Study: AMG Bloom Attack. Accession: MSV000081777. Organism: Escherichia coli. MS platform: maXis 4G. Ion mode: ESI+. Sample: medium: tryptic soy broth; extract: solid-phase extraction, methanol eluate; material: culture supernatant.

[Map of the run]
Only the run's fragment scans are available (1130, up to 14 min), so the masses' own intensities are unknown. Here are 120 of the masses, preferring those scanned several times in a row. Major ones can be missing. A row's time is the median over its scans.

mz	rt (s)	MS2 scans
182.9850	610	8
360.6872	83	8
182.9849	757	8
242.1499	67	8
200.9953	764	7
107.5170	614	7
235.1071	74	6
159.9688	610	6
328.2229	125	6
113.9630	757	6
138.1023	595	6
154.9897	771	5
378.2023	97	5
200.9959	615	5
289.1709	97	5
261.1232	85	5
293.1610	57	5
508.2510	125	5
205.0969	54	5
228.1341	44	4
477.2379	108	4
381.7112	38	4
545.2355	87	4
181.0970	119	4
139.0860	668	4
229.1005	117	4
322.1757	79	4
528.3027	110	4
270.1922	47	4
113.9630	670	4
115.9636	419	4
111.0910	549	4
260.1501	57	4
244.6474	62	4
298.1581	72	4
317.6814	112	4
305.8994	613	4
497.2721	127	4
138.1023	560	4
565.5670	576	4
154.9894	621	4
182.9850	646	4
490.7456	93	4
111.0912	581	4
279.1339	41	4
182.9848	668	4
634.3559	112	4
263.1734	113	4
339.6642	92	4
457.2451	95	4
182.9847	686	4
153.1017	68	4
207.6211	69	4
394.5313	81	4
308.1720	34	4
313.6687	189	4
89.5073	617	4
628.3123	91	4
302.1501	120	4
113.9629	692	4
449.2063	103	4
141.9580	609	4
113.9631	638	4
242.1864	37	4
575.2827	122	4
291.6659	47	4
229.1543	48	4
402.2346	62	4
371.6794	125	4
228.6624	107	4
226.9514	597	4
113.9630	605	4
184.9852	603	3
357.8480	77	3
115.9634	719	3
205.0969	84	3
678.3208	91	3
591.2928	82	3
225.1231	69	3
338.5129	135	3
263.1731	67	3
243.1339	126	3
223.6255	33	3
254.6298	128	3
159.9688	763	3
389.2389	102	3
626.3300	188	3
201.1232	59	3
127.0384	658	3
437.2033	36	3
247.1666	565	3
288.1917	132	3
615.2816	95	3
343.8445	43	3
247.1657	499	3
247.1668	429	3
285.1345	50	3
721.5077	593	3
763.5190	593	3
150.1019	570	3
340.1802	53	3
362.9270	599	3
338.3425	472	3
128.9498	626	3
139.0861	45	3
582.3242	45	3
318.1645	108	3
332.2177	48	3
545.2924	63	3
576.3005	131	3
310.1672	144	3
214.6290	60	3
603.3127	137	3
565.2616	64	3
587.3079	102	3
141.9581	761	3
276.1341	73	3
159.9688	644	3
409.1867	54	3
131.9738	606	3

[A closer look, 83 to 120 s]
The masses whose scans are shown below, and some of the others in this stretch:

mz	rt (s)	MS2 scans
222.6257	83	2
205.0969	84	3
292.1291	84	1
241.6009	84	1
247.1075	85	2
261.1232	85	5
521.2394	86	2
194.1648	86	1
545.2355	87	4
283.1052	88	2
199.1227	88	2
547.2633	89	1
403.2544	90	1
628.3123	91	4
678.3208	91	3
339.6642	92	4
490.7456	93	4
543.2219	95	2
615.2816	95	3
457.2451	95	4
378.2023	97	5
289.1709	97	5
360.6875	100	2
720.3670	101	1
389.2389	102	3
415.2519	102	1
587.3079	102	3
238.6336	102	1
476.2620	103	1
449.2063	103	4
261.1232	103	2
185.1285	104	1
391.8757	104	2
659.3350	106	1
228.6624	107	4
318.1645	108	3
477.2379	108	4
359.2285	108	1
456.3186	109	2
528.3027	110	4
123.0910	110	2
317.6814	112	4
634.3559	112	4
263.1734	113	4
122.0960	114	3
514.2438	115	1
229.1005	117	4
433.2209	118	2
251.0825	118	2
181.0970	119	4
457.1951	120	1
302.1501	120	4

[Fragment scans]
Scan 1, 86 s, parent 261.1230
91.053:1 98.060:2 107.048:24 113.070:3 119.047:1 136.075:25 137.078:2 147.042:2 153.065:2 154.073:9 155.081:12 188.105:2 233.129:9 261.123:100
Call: [M+H]+ of C14H16N2O3. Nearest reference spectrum cyclo(tyrosyl-prolyl), c1cc(CC2N=C(O)C3CCCN3C2=O)ccc1O; the fit is partial, so an isomer is as likely.
Peaks: 91.053 C7H7+; 98.060 C5H8NO+; 107.048 C7H7O+; 113.070 C5H9N2O+; 136.075 C8H10NO+; 147.042 C9H7O2+; 153.065 C7H9N2O2+; 155.081 C7H11N2O2+; 188.105 C12H14NO+ (C2H3NO2 lost); 233.129 C13H17N2O2+ (CO lost); 261.123 C14H17N2O3+ (precursor)

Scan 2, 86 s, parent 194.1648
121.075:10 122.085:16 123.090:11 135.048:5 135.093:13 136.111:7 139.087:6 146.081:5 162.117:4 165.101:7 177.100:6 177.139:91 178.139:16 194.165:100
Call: Likely formula C11H19N3 ([M+H]+, ion C11H20N3+). A better scan would help confirm this.
Peaks: 121.075 C7H9N2+ (C4H11N lost); 135.093 C8H11N2+ (C3H9N lost); 136.111 C9H14N+ (C2H6N2 lost); 177.139 C11H17N2+ (NH3 lost); 194.165 C11H20N3+ (precursor)

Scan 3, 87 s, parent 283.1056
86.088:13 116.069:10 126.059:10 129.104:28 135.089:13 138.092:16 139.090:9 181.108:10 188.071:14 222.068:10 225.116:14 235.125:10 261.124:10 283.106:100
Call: Comes out with scan 1, and the two masses fit one molecule, C14H16N2O3, as [M+H]+ there and [M+Na]+ here. So this ion is probably C14H16N2NaO3+.

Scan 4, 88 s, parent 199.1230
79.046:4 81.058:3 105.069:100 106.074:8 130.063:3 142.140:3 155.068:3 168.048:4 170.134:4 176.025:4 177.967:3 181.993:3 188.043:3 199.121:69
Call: Ion formula C13H15N2+; adduct and structure open. A better scan would help confirm this.
Peaks: 105.069 C8H9+ (C5H6N2 lost); 199.121 C13H15N2+ (precursor)
Structure candidates, most likely first: 1-[(3-methylphenyl)methyl]pyridin-1-ium-2-amine, Cc1cccc(C[n+]2ccccc2N)c1 as [M]+, p=0.40; 1-[(3-methylphenyl)methyl]pyridin-4-imine, Cc1cccc(Cn2ccc(=N)cc2)c1 as [M+H]+, p=0.11; 1-[(2-methylphenyl)methyl]pyridin-4-imine, Cc1ccccc1Cn1ccc(=N)cc1 as [M+H]+, p=0.07; something else, p=0.42

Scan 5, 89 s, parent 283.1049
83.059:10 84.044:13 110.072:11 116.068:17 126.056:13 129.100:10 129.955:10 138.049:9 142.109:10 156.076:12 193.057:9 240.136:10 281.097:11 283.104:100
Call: Comes out with scan 1, and together they fit one molecule, C14H16N2O3, as [M+H]+ there and [M+Na]+ here. The ion is then C14H16N2NaO3+.

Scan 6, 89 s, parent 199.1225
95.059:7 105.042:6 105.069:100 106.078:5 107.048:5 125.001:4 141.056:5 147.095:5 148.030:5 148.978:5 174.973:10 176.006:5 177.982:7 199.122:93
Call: Best ion formula, uncertain: C13H15N2+.
Peaks: 95.059 C5H7N2+; 105.069 C8H9+ (C5H6N2 lost); 199.122 C13H15N2+ (precursor)
Structure candidates, most likely first: 1-[(3-methylphenyl)methyl]pyridin-1-ium-2-amine, Cc1cccc(C[n+]2ccccc2N)c1 as [M]+, p=0.15; N-(2-phenylethyl)pyridin-2-amine, c1ccc(CCNc2ccccn2)cc1 as [M+H]+, p=0.05; 1-[(4-methylphenyl)methyl]pyridin-2-imine, Cc1ccc(Cn2ccccc2=N)cc1 as [M+H]+, p=0.04; something else, p=0.76

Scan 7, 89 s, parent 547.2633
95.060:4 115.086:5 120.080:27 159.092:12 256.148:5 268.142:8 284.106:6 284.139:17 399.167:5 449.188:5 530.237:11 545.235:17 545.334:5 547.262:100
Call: Likely formula C24H34N8O7 ([M+H]+, ion C24H35N8O7+). A better scan would help confirm this.
Peaks: 95.060 C5H7N2+; 115.086 C5H11N2O+; 120.080 C8H10N+; 159.092 C10H11N2+; 256.148 C8H22N3O6+; 284.139 C16H18N3O2+; 530.237 C24H32N7O7+ (NH3 lost); 547.262 C24H35N8O7+ (precursor)
Structure candidates for C24H34N8O7 [M+H]+, most likely first: N=C(N)NCCCC(NC(=O)C1CCC(=O)N1)C(=O)NC(Cc1ccccc1)C(=O)NC(CC(N)=O)C(=O)O (in silico), p=0.14; something else, p=0.86

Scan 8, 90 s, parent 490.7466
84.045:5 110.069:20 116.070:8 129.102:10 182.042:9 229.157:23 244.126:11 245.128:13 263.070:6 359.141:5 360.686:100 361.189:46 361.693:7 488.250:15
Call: Small ions: 116.070 C5H10NO2+, 84.045 C4H6NO+.

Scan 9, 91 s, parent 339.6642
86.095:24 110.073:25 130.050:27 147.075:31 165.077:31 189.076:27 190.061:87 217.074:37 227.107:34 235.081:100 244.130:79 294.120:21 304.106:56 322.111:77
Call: Small ions: 86.095 C5H12N+.

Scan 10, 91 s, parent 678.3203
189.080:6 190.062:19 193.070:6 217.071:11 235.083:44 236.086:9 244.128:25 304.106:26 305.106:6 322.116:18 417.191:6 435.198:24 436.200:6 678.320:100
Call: Best ion formula, uncertain: C29H44N9O10+.

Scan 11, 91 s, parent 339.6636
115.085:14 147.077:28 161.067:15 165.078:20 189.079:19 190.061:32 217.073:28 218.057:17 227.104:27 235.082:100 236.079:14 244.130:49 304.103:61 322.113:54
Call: Small ions: 115.085 C5H11N2O+.

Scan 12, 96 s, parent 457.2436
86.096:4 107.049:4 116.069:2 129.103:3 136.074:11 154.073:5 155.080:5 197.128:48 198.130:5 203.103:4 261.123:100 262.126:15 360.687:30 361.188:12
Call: [M+H]+ of C24H32N4O5; a weak lead is Mabetailiamide, CC(C)C1NC(=O)C2CCCN2C(=O)C(Cc2ccc(O)cc2)NC(=O)C2CCCN2C1=O or something close to it. Class: Carboxylic acids and derivatives.
Peaks: 155.080 C7H11N2O2+; 197.128 C10H17N2O2+; 261.123 C14H17N2O3+

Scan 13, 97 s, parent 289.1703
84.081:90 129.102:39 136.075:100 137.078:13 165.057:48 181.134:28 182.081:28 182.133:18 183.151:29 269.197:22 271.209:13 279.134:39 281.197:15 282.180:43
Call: Small ions: 84.081 C5H10N+.

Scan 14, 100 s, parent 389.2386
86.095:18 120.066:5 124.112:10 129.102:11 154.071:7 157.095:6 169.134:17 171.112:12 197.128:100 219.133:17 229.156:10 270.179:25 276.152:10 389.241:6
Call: Best ion formula, uncertain: C17H33N4O6+.
Peaks: 86.095 C5H12N+; 120.066 C4H10NO3+; 124.112 C8H14N+; 129.102 C6H13N2O+; 154.071 C4H12NO5+; 169.134 C9H17N2O+; 171.112 C8H15N2O2+; 197.128 C10H17N2O2+; 219.133 C9H19N2O4+; 270.179 C13H24N3O3+; 276.152 C11H22N3O5+; 389.241 C17H33N4O6+ (precursor)
Structure candidates for C17H32N4O6 [M+H]+, most likely first: CC(C)CC(N)C(=O)NCC(=O)NC(C(=O)NC(C(=O)O)C(C)O)C(C)C (in silico), p=0.06; CC(N)C(=O)NC(C(=O)NC(C(=O)NC(C(=O)O)C(C)O)C(C)C)C(C)C, p=0.04; CCC(C)C(N)C(=O)NCC(=O)NC(C(=O)NC(C(=O)O)C(C)O)C(C)C (in silico), p=0.03; something else, p=0.87

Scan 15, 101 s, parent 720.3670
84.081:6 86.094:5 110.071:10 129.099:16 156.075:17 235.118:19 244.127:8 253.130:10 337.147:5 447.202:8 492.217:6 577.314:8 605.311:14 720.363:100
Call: Likely formula C32H49N9O10 ([M+H]+, ion C32H50N9O10+). A better scan would help confirm this.
Peaks: 84.081 C5H10N+; 110.071 C5H8N3+; 720.363 C32H50N9O10+ (precursor)

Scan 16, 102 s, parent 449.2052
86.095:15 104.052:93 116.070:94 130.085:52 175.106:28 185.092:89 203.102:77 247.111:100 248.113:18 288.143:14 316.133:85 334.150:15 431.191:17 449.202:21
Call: Likely CSCCC(NC(=O)C(NC(=O)C(N)C(C)O)C(C)O)C(=O)N1CCCC1C(=O)O or a close isomer (C18H32N4O7S, [M+H]+).
Peaks: 86.095 C5H12N+; 104.052 C4H10NS+; 116.070 C5H10NO2+; 130.085 C6H12NO2+; 175.106 C7H15N2O3+; 185.092 C8H13N2O3+; 203.102 C8H15N2O4+; 247.111 C10H19N2O3S+; 316.133 C13H22N3O4S+; 431.191 C18H31N4O6S+ (H2O lost); 449.202 C18H33N4O7S+ (precursor)

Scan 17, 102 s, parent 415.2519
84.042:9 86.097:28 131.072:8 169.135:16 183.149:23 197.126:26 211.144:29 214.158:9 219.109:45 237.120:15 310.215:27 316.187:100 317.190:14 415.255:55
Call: Best ion formula, uncertain: C19H35N4O6+. A better scan would help confirm this.
Peaks: 86.097 C5H12N+; 169.135 C9H17N2O+; 183.149 C10H19N2O+; 211.144 C11H19N2O2+; 214.158 C15H20N+; 219.109 C7H15N4O4+; 310.215 C16H28N3O3+; 316.187 C14H26N3O5+ (C5H9NO lost); 415.255 C19H35N4O6+ (precursor)

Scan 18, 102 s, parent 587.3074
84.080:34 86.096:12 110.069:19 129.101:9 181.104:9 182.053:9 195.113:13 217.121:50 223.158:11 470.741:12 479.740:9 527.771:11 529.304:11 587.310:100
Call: Small ions: 86.096 C5H12N+, 84.080 C5H10N+.

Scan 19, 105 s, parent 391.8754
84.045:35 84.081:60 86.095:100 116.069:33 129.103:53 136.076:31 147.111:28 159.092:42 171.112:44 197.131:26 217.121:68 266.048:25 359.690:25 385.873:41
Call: Small ions: 147.111 C6H15N2O2+, 116.069 C5H10NO2+, 86.095 C5H12N+, 84.081 C5H10N+, 84.045 C4H6NO+.

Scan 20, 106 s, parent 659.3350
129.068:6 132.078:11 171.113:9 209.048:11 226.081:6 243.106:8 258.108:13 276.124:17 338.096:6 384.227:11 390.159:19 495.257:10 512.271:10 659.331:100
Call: Best ion formula, uncertain: C27H47N8O11+. The call may need more than this one scan.
Peaks: 129.068 C10H9+; 171.113 C8H15N2O2+; 659.331 C27H47N8O11+ (precursor)

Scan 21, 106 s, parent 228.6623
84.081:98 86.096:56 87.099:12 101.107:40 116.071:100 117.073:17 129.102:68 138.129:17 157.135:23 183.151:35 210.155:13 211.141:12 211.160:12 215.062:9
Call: Not annotated.

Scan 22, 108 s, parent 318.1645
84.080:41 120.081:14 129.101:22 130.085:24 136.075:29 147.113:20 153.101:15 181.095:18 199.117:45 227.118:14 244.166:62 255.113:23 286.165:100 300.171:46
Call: Best ion formula, uncertain: C13H24N3O6+. The call may need more than this one scan.
Peaks: 84.080 C5H10N+; 120.081 C8H10N+; 129.101 C6H13N2O+; 130.085 C6H12NO2+; 136.075 C8H10NO+; 147.113 C6H15N2O2+; 153.101 C8H13N2O+; 244.166 C11H22N3O3+ (C2H2O3 lost)
Structure candidates for C13H23N3O6 [M+H]+, most likely first: Leu-Asp-Ala, CC(C)CC(N)C(=O)NC(CC(=O)O)C(=O)NC(C)C(=O)O, p=0.09; Ile-Asp-Ala, CCC(C)C(N)C(=O)NC(CC(=O)O)C(=O)NC(C)C(=O)O, p=0.05; something else, p=0.86

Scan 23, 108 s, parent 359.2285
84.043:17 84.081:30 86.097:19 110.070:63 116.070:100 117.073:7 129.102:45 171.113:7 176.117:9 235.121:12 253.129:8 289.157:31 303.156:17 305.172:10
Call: Small ions: 116.070 C5H10NO2+, 86.097 C5H12N+, 84.081 C5H10N+.

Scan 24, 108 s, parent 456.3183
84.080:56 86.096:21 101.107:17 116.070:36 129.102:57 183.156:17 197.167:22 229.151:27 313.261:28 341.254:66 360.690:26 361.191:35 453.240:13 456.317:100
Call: Best ion formula, uncertain: C22H42N5O5+.
Peaks: 84.080 C5H10N+; 86.096 C5H12N+; 101.107 C5H13N2+; 116.070 C5H10NO2+; 129.102 C6H13N2O+; 341.254 C17H33N4O3+; 456.317 C22H42N5O5+ (precursor)

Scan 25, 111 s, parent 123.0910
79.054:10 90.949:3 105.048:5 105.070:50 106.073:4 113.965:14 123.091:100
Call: Likely formula C7H10N2 ([M+H]+, ion C7H11N2+).

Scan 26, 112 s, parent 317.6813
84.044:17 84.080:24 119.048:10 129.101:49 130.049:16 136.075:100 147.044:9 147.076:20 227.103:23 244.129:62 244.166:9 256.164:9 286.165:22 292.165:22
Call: Small ions: 84.080 C5H10N+.

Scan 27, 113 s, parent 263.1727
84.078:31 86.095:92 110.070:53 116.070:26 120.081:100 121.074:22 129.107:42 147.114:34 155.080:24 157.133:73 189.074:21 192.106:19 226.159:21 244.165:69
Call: Best ion formula, uncertain: C15H23N2O2+. A better scan would help confirm this. Some main peaks are unassigned, so the spectrum may be mixed.

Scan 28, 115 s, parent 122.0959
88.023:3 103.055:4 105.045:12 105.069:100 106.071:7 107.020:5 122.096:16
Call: Ion formula C8H12N+; adduct and structure open. A better scan would help confirm this.
Peaks: 105.069 C8H9+ (NH3 lost); 122.096 C8H12N+ (precursor)

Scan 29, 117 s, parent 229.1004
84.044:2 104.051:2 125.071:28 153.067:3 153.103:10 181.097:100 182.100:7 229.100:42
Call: [M+H]+ of C10H16N2O2S; a weak lead is cyclo(methionylpropyl), CSCCC1NC(=O)C2CCCN2C1=O or something close to it.
Peaks: 125.071 C6H9N2O+; 153.103 C8H13N2O+ (C2H4OS lost); 181.097 C9H13N2O2+ (CH4S lost); 229.100 C10H17N2O2S+ (precursor)

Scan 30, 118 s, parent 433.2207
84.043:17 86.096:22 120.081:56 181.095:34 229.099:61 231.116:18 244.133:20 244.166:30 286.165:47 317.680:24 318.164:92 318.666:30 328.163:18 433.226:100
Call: Small ions: 120.081 C8H10N+, 86.096 C5H12N+.

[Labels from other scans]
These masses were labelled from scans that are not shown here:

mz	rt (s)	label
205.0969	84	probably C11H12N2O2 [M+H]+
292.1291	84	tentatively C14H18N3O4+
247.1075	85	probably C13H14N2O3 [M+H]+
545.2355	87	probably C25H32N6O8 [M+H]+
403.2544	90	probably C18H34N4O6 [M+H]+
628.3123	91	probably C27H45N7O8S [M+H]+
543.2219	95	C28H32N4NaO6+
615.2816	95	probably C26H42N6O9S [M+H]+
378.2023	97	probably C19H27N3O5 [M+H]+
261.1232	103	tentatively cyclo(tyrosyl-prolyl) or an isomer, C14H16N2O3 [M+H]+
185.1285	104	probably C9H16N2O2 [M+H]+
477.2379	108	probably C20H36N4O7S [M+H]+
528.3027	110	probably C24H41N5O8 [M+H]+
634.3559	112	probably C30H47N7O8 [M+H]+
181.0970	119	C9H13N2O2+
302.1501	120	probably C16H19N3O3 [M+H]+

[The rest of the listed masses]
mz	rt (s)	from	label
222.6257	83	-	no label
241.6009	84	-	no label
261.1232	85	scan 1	tentatively cyclo(tyrosyl-prolyl) or an isomer, C14H16N2O3 [M+H]+
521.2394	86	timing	probably [2M+H]+ of the molecule that gives 261.1232 (tentatively cyclo(tyrosyl-prolyl) or an isomer)
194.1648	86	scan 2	probably C11H19N3 [M+H]+
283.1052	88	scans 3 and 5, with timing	probably [M+Na]+ of the molecule that gives 261.1232 (tentatively cyclo(tyrosyl-prolyl) or an isomer)
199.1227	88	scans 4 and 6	probably C13H15N2+
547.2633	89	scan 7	probably C24H34N8O7 [M+H]+
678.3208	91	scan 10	tentatively C29H44N9O10+
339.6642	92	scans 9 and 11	no label
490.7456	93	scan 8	no label
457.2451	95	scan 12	tentatively Mabetailiamide or an isomer, C24H32N4O5 [M+H]+
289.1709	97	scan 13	no label
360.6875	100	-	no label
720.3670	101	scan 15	probably C32H49N9O10 [M+H]+
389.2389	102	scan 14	tentatively C17H33N4O6+
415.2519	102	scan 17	tentatively C19H35N4O6+
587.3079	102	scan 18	no label
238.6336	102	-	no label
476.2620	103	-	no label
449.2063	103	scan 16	likely CSCCC(NC(=O)C(NC(=O)C(N)C(C)O)C(C)O)C(=O)N1CCCC1C(=O)O or an isomer, C18H32N4O7S [M+H]+
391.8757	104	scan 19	no label
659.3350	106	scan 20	tentatively C27H47N8O11+
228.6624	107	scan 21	no label
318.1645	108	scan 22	tentatively C13H24N3O6+
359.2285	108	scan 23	no label
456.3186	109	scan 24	tentatively C22H42N5O5+
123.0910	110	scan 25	probably C7H10N2 [M+H]+
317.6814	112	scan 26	no label
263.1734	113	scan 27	tentatively C15H23N2O2+ (the spectrum may be mixed)
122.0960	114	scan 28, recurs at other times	probably C8H12N+ (perhaps background, or a peak's tail)
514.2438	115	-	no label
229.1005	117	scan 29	tentatively cyclo(methionylpropyl) or an isomer, C10H16N2O2S [M+H]+
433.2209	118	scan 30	no label
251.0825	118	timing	probably [M+Na]+ of the molecule that gives 229.1005 (tentatively cyclo(methionylpropyl) or an isomer)
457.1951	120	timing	probably [2M+H]+ of the molecule that gives 229.1005 (tentatively cyclo(methionylpropyl) or an isomer)

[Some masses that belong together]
- At 85 s, 3 masses probably come from one molecule, tentatively cyclo(tyrosyl-prolyl) or an isomer (C14H16N2O3): 261.1232 [M+H]+, 283.1052 [M+Na]+ and 521.2394 [2M+H]+.
- At 117 s, 3 masses probably come from one molecule, tentatively cyclo(methionylpropyl) or an isomer (C10H16N2O2S): 229.1005 [M+H]+, 251.0825 [M+Na]+ and 457.1951 [2M+H]+.